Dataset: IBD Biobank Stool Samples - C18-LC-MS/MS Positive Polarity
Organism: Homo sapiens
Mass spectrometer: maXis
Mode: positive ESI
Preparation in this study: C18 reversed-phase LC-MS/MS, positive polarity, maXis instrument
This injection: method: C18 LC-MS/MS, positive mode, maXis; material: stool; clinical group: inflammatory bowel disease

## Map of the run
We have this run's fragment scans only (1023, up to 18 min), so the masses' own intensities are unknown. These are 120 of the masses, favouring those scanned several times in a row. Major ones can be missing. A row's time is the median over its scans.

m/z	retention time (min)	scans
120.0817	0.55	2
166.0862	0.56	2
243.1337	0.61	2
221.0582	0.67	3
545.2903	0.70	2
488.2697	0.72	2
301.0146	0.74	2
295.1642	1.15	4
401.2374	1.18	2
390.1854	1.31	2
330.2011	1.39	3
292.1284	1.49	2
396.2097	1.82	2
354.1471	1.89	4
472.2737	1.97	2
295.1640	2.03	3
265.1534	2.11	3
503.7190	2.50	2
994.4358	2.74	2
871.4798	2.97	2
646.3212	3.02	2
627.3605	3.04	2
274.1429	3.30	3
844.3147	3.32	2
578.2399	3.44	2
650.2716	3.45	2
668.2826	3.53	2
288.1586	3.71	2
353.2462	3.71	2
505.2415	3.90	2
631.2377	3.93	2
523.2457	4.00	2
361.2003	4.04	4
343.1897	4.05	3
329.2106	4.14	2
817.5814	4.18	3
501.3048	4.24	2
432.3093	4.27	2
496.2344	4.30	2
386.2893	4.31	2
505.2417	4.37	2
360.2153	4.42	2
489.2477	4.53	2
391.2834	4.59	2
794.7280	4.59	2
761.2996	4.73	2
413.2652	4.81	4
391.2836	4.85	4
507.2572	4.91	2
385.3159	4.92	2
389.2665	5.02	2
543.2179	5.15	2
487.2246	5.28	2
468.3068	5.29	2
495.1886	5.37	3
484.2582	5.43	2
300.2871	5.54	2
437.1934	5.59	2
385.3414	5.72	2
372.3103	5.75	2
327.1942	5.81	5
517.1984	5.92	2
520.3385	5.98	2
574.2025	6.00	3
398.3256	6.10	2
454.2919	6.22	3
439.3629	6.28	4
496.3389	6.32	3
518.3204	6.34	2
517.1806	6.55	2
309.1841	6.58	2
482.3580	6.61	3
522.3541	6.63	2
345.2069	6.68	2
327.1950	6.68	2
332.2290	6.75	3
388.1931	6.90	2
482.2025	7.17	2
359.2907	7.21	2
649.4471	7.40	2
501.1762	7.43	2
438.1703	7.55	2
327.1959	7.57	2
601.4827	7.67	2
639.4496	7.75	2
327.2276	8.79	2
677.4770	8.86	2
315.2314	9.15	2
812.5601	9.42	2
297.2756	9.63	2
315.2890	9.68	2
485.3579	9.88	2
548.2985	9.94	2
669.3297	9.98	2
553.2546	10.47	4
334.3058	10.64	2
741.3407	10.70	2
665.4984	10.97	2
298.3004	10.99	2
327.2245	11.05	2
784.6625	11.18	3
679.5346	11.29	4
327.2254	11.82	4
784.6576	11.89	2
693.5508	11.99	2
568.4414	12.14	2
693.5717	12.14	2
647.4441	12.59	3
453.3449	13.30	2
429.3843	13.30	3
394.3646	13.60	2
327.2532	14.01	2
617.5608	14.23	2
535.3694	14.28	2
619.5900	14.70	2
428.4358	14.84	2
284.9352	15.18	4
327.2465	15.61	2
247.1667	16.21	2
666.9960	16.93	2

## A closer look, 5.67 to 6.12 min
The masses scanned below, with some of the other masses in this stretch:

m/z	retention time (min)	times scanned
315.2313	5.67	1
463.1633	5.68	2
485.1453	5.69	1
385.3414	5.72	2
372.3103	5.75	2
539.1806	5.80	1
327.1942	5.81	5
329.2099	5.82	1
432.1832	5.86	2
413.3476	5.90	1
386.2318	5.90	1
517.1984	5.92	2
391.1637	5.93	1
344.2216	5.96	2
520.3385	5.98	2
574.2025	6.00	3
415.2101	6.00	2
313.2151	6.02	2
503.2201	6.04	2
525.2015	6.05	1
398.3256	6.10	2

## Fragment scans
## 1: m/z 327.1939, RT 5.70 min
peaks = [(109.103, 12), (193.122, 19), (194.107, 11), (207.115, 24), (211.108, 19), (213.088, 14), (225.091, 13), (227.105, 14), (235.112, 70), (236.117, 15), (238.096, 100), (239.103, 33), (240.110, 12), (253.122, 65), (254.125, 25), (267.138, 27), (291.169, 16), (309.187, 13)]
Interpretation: Composition C21H27O3+; not identified further. (p = 0.98).
Ranked candidates for C21H26O3 [M+H]+: 3-(1-hydroxypentyl)-6,6,9-trimethylbenzo[c]chromen-1-ol, CCCCC(O)c1cc(O)c2c(c1)OC(C)(C)c1ccc(C)cc1-2: 7%; 11-Hydroxycannabinol, CCCCCc1cc(O)c2c(c1)OC(C)(C)c1ccc(CO)cc1-2: 3%; not listed: 90%
Peak assignments: 193.122 C12H17O2+; 194.107 C15H14+•; 207.115 C16H15+; 213.088 C14H13O2+; 225.091 C15H13O2+; 227.105 C15H15O2+; 238.096 C16H14O2+•; 253.122 C17H17O2+; 267.138 C18H19O2+

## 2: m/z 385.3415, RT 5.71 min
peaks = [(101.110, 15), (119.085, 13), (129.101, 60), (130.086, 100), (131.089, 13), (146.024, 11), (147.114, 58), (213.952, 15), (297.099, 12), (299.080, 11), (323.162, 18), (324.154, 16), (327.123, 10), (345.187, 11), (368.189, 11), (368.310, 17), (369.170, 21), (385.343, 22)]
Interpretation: [M+H]+ of C22H44N2O3; a weak lead is Lys-C16:0, CCCCCCCCCCCCCCCC(=O)NC(CCCCN)C(=O)O or something close to it.

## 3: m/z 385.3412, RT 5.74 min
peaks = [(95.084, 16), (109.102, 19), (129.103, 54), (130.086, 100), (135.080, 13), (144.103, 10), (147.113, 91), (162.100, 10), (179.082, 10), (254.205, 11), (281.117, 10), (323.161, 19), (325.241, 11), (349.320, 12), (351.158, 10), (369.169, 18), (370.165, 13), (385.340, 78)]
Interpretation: Composition C22H45N2O3+; not identified further. (p = 0.93).
Ranked candidates for C22H44N2O3 [M+H]+: 2-amino-6-(hexadecanoylamino)hexanoic acid, CCCCCCCCCCCCCCCC(=O)NCCCCC(N)C(=O)O: 21%; Lys-C16:0, CCCCCCCCCCCCCCCC(=O)NC(CCCCN)C(=O)O: 14%; not listed: 65%
Peak assignments: 109.102 C8H13+; 130.086 C6H12NO2+; 135.080 C9H11O+; 147.113 C6H15N2O2+; 349.320 C22H41N2O+; 385.340 C22H45N2O3+ precursor

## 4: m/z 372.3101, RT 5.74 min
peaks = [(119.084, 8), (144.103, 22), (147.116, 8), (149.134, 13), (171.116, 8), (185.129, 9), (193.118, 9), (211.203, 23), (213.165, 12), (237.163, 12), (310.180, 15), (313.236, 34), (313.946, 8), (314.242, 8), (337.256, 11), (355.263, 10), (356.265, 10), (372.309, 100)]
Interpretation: Tentative composition C21H42NO4+.

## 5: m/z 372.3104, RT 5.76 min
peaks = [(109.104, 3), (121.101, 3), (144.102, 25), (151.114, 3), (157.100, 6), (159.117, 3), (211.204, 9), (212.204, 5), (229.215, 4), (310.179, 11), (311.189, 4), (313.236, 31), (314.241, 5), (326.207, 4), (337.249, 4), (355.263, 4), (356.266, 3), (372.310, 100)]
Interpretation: Composition C21H42NO4+; not identified further. (p = 0.99).
Peak assignments: 121.101 C9H13+; 144.102 C7H14NO2+; 157.100 C12H13+; 159.117 C12H15+; 211.204 C14H27O+; 229.215 C14H29O2+; 313.236 C18H33O4+; 372.310 C21H42NO4+ precursor

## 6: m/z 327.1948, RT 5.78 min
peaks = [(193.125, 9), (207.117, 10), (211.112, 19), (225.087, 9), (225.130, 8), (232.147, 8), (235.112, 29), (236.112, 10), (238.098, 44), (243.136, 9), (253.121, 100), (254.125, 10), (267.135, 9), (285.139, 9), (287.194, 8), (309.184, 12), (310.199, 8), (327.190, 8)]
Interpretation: Composition C21H27O3+; not identified further. (p = 0.96).
Peak assignments: 207.117 C16H15+; 211.112 C15H15O+; 238.098 C16H14O2+•; 243.136 C16H19O2+; 253.121 C17H17O2+; 267.135 C18H19O2+; 309.184 C21H25O2+; 327.190 C21H27O3+ precursor

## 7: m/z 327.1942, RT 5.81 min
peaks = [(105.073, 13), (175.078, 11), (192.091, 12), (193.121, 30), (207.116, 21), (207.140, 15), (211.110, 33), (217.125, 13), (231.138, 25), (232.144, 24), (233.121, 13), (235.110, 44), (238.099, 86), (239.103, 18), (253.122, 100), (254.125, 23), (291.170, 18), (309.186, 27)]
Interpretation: Composition C21H27O3+; not identified further. (p = 0.91).
Ranked candidates for C21H26O3 [M+H]+: 11-Hydroxycannabinol, CCCCCc1cc(O)c2c(c1)OC(C)(C)c1ccc(CO)cc1-2: 14%; 8-hydroxycannabinol, CCCCCc1cc(O)c2c(c1)OC(C)(C)c1cc(O)c(C)cc1-2: 12%; 3-(1-hydroxypentyl)-6,6,9-trimethylbenzo[c]chromen-1-ol, CCCCC(O)c1cc(O)c2c(c1)OC(C)(C)c1ccc(C)cc1-2: 10%; not listed: 64%
Peak assignments: 192.091 C15H12+•; 193.121 C12H17O2+; 207.116 C16H15+; 211.110 C15H15O+; 231.138 C15H19O2+; 232.144 C15H20O2+•; 238.099 C16H14O2+•; 253.122 C17H17O2+

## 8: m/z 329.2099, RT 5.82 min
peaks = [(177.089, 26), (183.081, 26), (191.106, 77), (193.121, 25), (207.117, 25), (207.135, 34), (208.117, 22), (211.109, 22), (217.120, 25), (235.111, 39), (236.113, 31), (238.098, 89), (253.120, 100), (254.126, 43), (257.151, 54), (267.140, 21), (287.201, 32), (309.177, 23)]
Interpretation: Tentative composition C21H29O3+. Much of the strong signal is not assigned to this ion.

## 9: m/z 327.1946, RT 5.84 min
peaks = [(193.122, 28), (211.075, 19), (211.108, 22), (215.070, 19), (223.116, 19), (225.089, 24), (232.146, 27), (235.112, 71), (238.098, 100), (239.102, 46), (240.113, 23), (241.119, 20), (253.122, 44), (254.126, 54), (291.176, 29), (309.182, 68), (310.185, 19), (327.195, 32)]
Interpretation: C21H27O3+; most likely C21H26O3 as [M+H]+. No structure assigned. (p = 0.72).
Ranked candidates for C21H26O3 [M+H]+: 11-Hydroxycannabinol, CCCCCc1cc(O)c2c(c1)OC(C)(C)c1ccc(CO)cc1-2: 21%; 3-(1-hydroxypentyl)-6,6,9-trimethylbenzo[c]chromen-1-ol, CCCCC(O)c1cc(O)c2c(c1)OC(C)(C)c1ccc(C)cc1-2: 11%; 8-hydroxycannabinol, CCCCCc1cc(O)c2c(c1)OC(C)(C)c1cc(O)c(C)cc1-2: 9%; CCCCCc1cc(O)c2c(c1)OC(C)(C)c1cccc(CO)c1-2: 3%; not listed: 56%
Peak assignments: 193.122 C12H17O2+; 211.075 C14H11O2+; 215.070 C13H11O3+; 225.089 C15H13O2+; 232.146 C15H20O2+•; 238.098 C16H14O2+•; 240.113 C16H16O2+•; 253.122 C17H17O2+; 309.182 C21H25O2+; 327.195 C21H27O3+ precursor

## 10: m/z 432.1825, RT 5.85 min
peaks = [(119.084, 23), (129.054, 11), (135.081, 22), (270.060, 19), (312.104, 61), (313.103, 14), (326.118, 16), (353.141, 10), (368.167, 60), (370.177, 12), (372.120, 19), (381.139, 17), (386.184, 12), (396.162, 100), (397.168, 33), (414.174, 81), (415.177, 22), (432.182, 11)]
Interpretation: Precursor loses 2 H2O to 396.162, CH2O2 + H2O to 368.167. Tentative formulas, best first: C22H28FN3O3P+, score 0.11.

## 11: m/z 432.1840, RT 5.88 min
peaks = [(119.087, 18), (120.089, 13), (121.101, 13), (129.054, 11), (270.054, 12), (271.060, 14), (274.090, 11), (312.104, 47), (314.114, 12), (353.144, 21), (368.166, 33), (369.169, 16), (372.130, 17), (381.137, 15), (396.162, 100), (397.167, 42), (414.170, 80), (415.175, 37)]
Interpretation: Precursor loses H2O to 414.170, 2 H2O to 396.162, CH2O2 + H2O to 368.166. Low-mass fragments fit 121.101 C9H13+.

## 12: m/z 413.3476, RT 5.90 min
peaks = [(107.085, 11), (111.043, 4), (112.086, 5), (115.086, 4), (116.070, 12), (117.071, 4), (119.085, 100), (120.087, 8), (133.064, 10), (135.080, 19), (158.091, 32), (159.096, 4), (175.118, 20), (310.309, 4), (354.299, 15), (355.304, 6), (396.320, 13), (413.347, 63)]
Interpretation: Likely C16:0 N-Acyl Arginine, CCCCCCCCCCCCCCCC(=O)NC(CCCN=C(N)N)C(=O)O or a close isomer (C22H44N4O3, [M+H]+). (p = 0.74).
Ranked candidates for C22H44N4O3 [M+H]+: C16:0 N-Acyl Arginine, CCCCCCCCCCCCCCCC(=O)NC(CCCN=C(N)N)C(=O)O: 17%; not listed: 83%
Peak assignments: 107.085 C8H11+; 112.086 C5H10N3+; 116.070 C5H10NO2+; 119.085 C9H11+; 133.064 C9H9O+; 135.080 C9H11O+; 158.091 C6H12N3O2+; 175.118 C6H15N4O2+; 310.309 C20H40NO+; 354.299 C21H40NO3+; 396.320 C22H42N3O3+; 413.347 C22H45N4O3+ precursor

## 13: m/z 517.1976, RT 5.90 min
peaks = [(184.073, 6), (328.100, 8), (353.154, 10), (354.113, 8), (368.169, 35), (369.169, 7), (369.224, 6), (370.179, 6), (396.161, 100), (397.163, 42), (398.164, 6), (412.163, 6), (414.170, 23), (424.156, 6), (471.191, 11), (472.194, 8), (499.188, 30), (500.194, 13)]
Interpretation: Precursor loses CH2O2 to 471.191.

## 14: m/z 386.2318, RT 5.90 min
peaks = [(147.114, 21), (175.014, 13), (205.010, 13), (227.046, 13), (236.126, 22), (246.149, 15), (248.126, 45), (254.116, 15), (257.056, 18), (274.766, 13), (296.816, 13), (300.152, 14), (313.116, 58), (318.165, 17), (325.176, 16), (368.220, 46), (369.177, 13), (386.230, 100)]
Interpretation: Precursor loses H2O to 368.220.

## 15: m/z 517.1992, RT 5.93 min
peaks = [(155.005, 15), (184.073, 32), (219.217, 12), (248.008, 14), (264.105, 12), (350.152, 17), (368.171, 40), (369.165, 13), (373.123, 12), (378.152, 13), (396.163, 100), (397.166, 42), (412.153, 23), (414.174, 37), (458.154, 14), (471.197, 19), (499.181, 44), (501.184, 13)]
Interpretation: Tentative formulas, best first: C29H29N2O7+, score 0.10.

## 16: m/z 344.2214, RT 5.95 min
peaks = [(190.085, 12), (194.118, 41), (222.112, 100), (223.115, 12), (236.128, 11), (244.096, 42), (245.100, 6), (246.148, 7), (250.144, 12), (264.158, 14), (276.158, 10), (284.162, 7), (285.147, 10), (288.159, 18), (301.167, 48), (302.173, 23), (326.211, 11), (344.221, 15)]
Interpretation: C21H30NO3+; most likely C21H29NO3 as [M+H]+. No structure assigned. (p = 0.98).
Ranked candidates for C21H29NO3 [M+H]+: C=C(C)C1CCC(C)=CC1c1c(O)cc(CCCCC)c(N=O)c1O: 42%; not listed: 58%
Peak assignments: 190.085 C11H12NO2+; 194.118 C11H16NO2+; 222.112 C12H16NO3+; 236.128 C13H18NO3+; 244.096 C14H14NO3+; 246.148 C15H20NO2+; 250.144 C14H20NO3+; 264.158 C15H22NO3+; 276.158 C16H22NO3+; 284.162 C18H22NO2+; 285.147 C18H21O3+; 288.159 C17H22NO3+; 301.167 C18H23NO3+•; 326.211 C21H28NO2+; 344.221 C21H30NO3+ precursor

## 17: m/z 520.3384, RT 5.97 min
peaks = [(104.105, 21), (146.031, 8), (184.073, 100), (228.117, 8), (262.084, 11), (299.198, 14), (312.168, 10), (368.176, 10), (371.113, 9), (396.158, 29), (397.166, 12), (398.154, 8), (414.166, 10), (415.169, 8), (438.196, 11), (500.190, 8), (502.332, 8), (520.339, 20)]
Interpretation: LPC 18:2, C26H50NO7P, [M+H]+; lysophosphatidylcholine by its class-specific fragments.
Peak assignments: 104.105 C5H14NO+; 184.073 C5H15NO4P+; 299.198 C13H32O5P+; 520.339 C26H51NO7P+ precursor

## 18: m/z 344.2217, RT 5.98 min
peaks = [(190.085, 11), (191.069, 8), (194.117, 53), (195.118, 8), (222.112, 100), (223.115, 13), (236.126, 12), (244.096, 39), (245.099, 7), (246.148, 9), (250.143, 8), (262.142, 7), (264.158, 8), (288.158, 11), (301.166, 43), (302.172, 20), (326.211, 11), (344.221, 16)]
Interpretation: C21H30NO3+; most likely C21H29NO3 as [M+H]+. No structure assigned. (p = 0.98). Class: Prenol lipids.
Ranked candidates for C21H29NO3 [M+H]+: C=C(C)C1CCC(C)=CC1c1c(O)cc(CCCCC)c(N=O)c1O: 42%; not listed: 58%
Peak assignments: 190.085 C11H12NO2+; 191.069 C11H11O3+; 194.117 C11H16NO2+; 222.112 C12H16NO3+; 236.126 C13H18NO3+; 244.096 C14H14NO3+; 246.148 C15H20NO2+; 250.143 C14H20NO3+; 262.142 C15H20NO3+; 264.158 C15H22NO3+; 288.158 C17H22NO3+; 301.166 C18H23NO3+•; 326.211 C21H28NO2+; 344.221 C21H30NO3+ precursor

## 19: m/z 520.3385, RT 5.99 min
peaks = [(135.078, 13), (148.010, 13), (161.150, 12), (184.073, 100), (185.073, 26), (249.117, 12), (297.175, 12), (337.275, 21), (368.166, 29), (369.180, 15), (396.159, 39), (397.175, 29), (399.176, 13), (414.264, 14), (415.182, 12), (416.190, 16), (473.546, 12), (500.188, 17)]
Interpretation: Lipid: LPC 18:2 (C26H50NO7P, [M+H]+).
Peak assignments: 184.073 C5H15NO4P+

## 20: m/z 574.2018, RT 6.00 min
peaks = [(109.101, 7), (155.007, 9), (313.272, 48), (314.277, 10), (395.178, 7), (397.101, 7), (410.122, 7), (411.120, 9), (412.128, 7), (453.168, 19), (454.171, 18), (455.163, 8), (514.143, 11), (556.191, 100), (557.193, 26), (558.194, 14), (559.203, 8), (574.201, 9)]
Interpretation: Precursor loses H2O to 556.191. Low-mass fragments fit 109.101 C8H13+.

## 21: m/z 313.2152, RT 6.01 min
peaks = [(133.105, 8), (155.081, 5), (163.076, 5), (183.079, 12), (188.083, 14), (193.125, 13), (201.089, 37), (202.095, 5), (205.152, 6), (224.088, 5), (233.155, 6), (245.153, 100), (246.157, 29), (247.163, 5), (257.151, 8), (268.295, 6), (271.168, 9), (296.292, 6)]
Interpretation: Composition C21H29O2+; not identified further. (p = 0.97).
Peak assignments: 163.076 C10H11O2+; 183.079 C13H11O+; 188.083 C12H12O2+•; 201.089 C13H13O2+; 245.153 C16H21O2+; 257.151 C17H21O2+; 271.168 C18H23O2+

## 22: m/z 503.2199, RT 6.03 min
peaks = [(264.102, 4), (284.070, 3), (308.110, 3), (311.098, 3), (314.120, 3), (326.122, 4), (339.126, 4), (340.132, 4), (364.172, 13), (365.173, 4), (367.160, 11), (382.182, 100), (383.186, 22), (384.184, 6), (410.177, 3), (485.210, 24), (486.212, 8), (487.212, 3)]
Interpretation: Precursor loses H2O to 485.210. Tentative formulas, best first: C26H35N2O6S+, score 0.30.

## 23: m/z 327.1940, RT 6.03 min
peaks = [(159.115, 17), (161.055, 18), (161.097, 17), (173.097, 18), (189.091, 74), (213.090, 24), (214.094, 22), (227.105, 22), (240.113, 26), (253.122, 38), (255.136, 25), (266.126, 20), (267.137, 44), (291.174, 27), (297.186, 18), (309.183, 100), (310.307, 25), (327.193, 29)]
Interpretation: Composition C21H27O3+; not identified further. (p = 1.00).
Peak assignments: 159.115 C12H15+; 189.091 C12H13O2+; 213.090 C14H13O2+; 227.105 C15H15O2+; 240.113 C16H16O2+•; 253.122 C17H17O2+; 255.136 C17H19O2+; 267.137 C18H19O2+; 291.174 C21H23O+; 309.183 C21H25O2+; 327.193 C21H27O3+ precursor

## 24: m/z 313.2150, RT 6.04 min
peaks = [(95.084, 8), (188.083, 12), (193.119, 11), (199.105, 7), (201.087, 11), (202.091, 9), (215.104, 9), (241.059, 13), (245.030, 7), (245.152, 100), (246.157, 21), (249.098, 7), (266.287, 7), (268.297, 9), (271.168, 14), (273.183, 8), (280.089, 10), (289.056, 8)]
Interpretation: Tentative composition C21H29O2+. (p = 0.80).
Peak assignments: 95.084 C7H11+; 188.083 C12H12O2+•; 215.104 C14H15O2+; 245.152 C16H21O2+; 271.168 C18H23O2+; 273.183 C18H25O2+

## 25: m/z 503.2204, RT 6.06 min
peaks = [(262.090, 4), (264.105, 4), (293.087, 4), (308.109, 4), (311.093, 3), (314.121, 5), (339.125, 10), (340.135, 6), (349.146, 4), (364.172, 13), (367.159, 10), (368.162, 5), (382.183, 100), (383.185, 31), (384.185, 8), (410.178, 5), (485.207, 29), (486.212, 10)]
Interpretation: Precursor loses H2O to 485.207. Tentative formulas, best first: C26H35N2O6S+, score 0.35.

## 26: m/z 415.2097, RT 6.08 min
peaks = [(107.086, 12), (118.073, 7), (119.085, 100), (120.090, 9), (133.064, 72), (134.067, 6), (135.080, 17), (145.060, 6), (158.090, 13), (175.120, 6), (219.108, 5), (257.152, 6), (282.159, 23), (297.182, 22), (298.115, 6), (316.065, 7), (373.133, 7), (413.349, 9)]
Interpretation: C24H31O6+; most likely C24H30O6 as [M+H]+. No structure assigned. (p = 0.75).
Peak assignments: 107.086 C8H11+; 119.085 C9H11+; 133.064 C9H9O+; 135.080 C9H11O+; 257.152 C17H21O2+; 282.159 C19H22O2+•; 297.182 C20H25O2+

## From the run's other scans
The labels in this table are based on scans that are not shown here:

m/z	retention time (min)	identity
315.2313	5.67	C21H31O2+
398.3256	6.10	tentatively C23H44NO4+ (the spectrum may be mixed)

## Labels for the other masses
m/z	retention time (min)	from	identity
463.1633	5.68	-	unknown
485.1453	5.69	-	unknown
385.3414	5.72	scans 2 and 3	tentatively Lys-C16:0 or an isomer, C22H44N2O3 [M+H]+
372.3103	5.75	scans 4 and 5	tentatively C21H42NO4+
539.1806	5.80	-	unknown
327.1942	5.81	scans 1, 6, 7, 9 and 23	probably C21H26O3 [M+H]+
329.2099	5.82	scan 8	tentatively C21H29O3+ (the spectrum may be mixed)
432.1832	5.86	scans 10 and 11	unknown
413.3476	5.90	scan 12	likely C16:0 N-Acyl Arginine or an isomer, C22H44N4O3 [M+H]+
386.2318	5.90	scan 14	unknown
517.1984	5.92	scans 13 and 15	unknown
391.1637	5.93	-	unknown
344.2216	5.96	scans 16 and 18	probably C21H29NO3 [M+H]+
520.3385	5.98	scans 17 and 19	LPC 18:2, C26H50NO7P [M+H]+
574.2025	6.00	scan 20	unknown
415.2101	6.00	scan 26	probably C24H30O6 [M+H]+
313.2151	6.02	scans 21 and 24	C21H29O2+
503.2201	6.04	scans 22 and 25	unknown
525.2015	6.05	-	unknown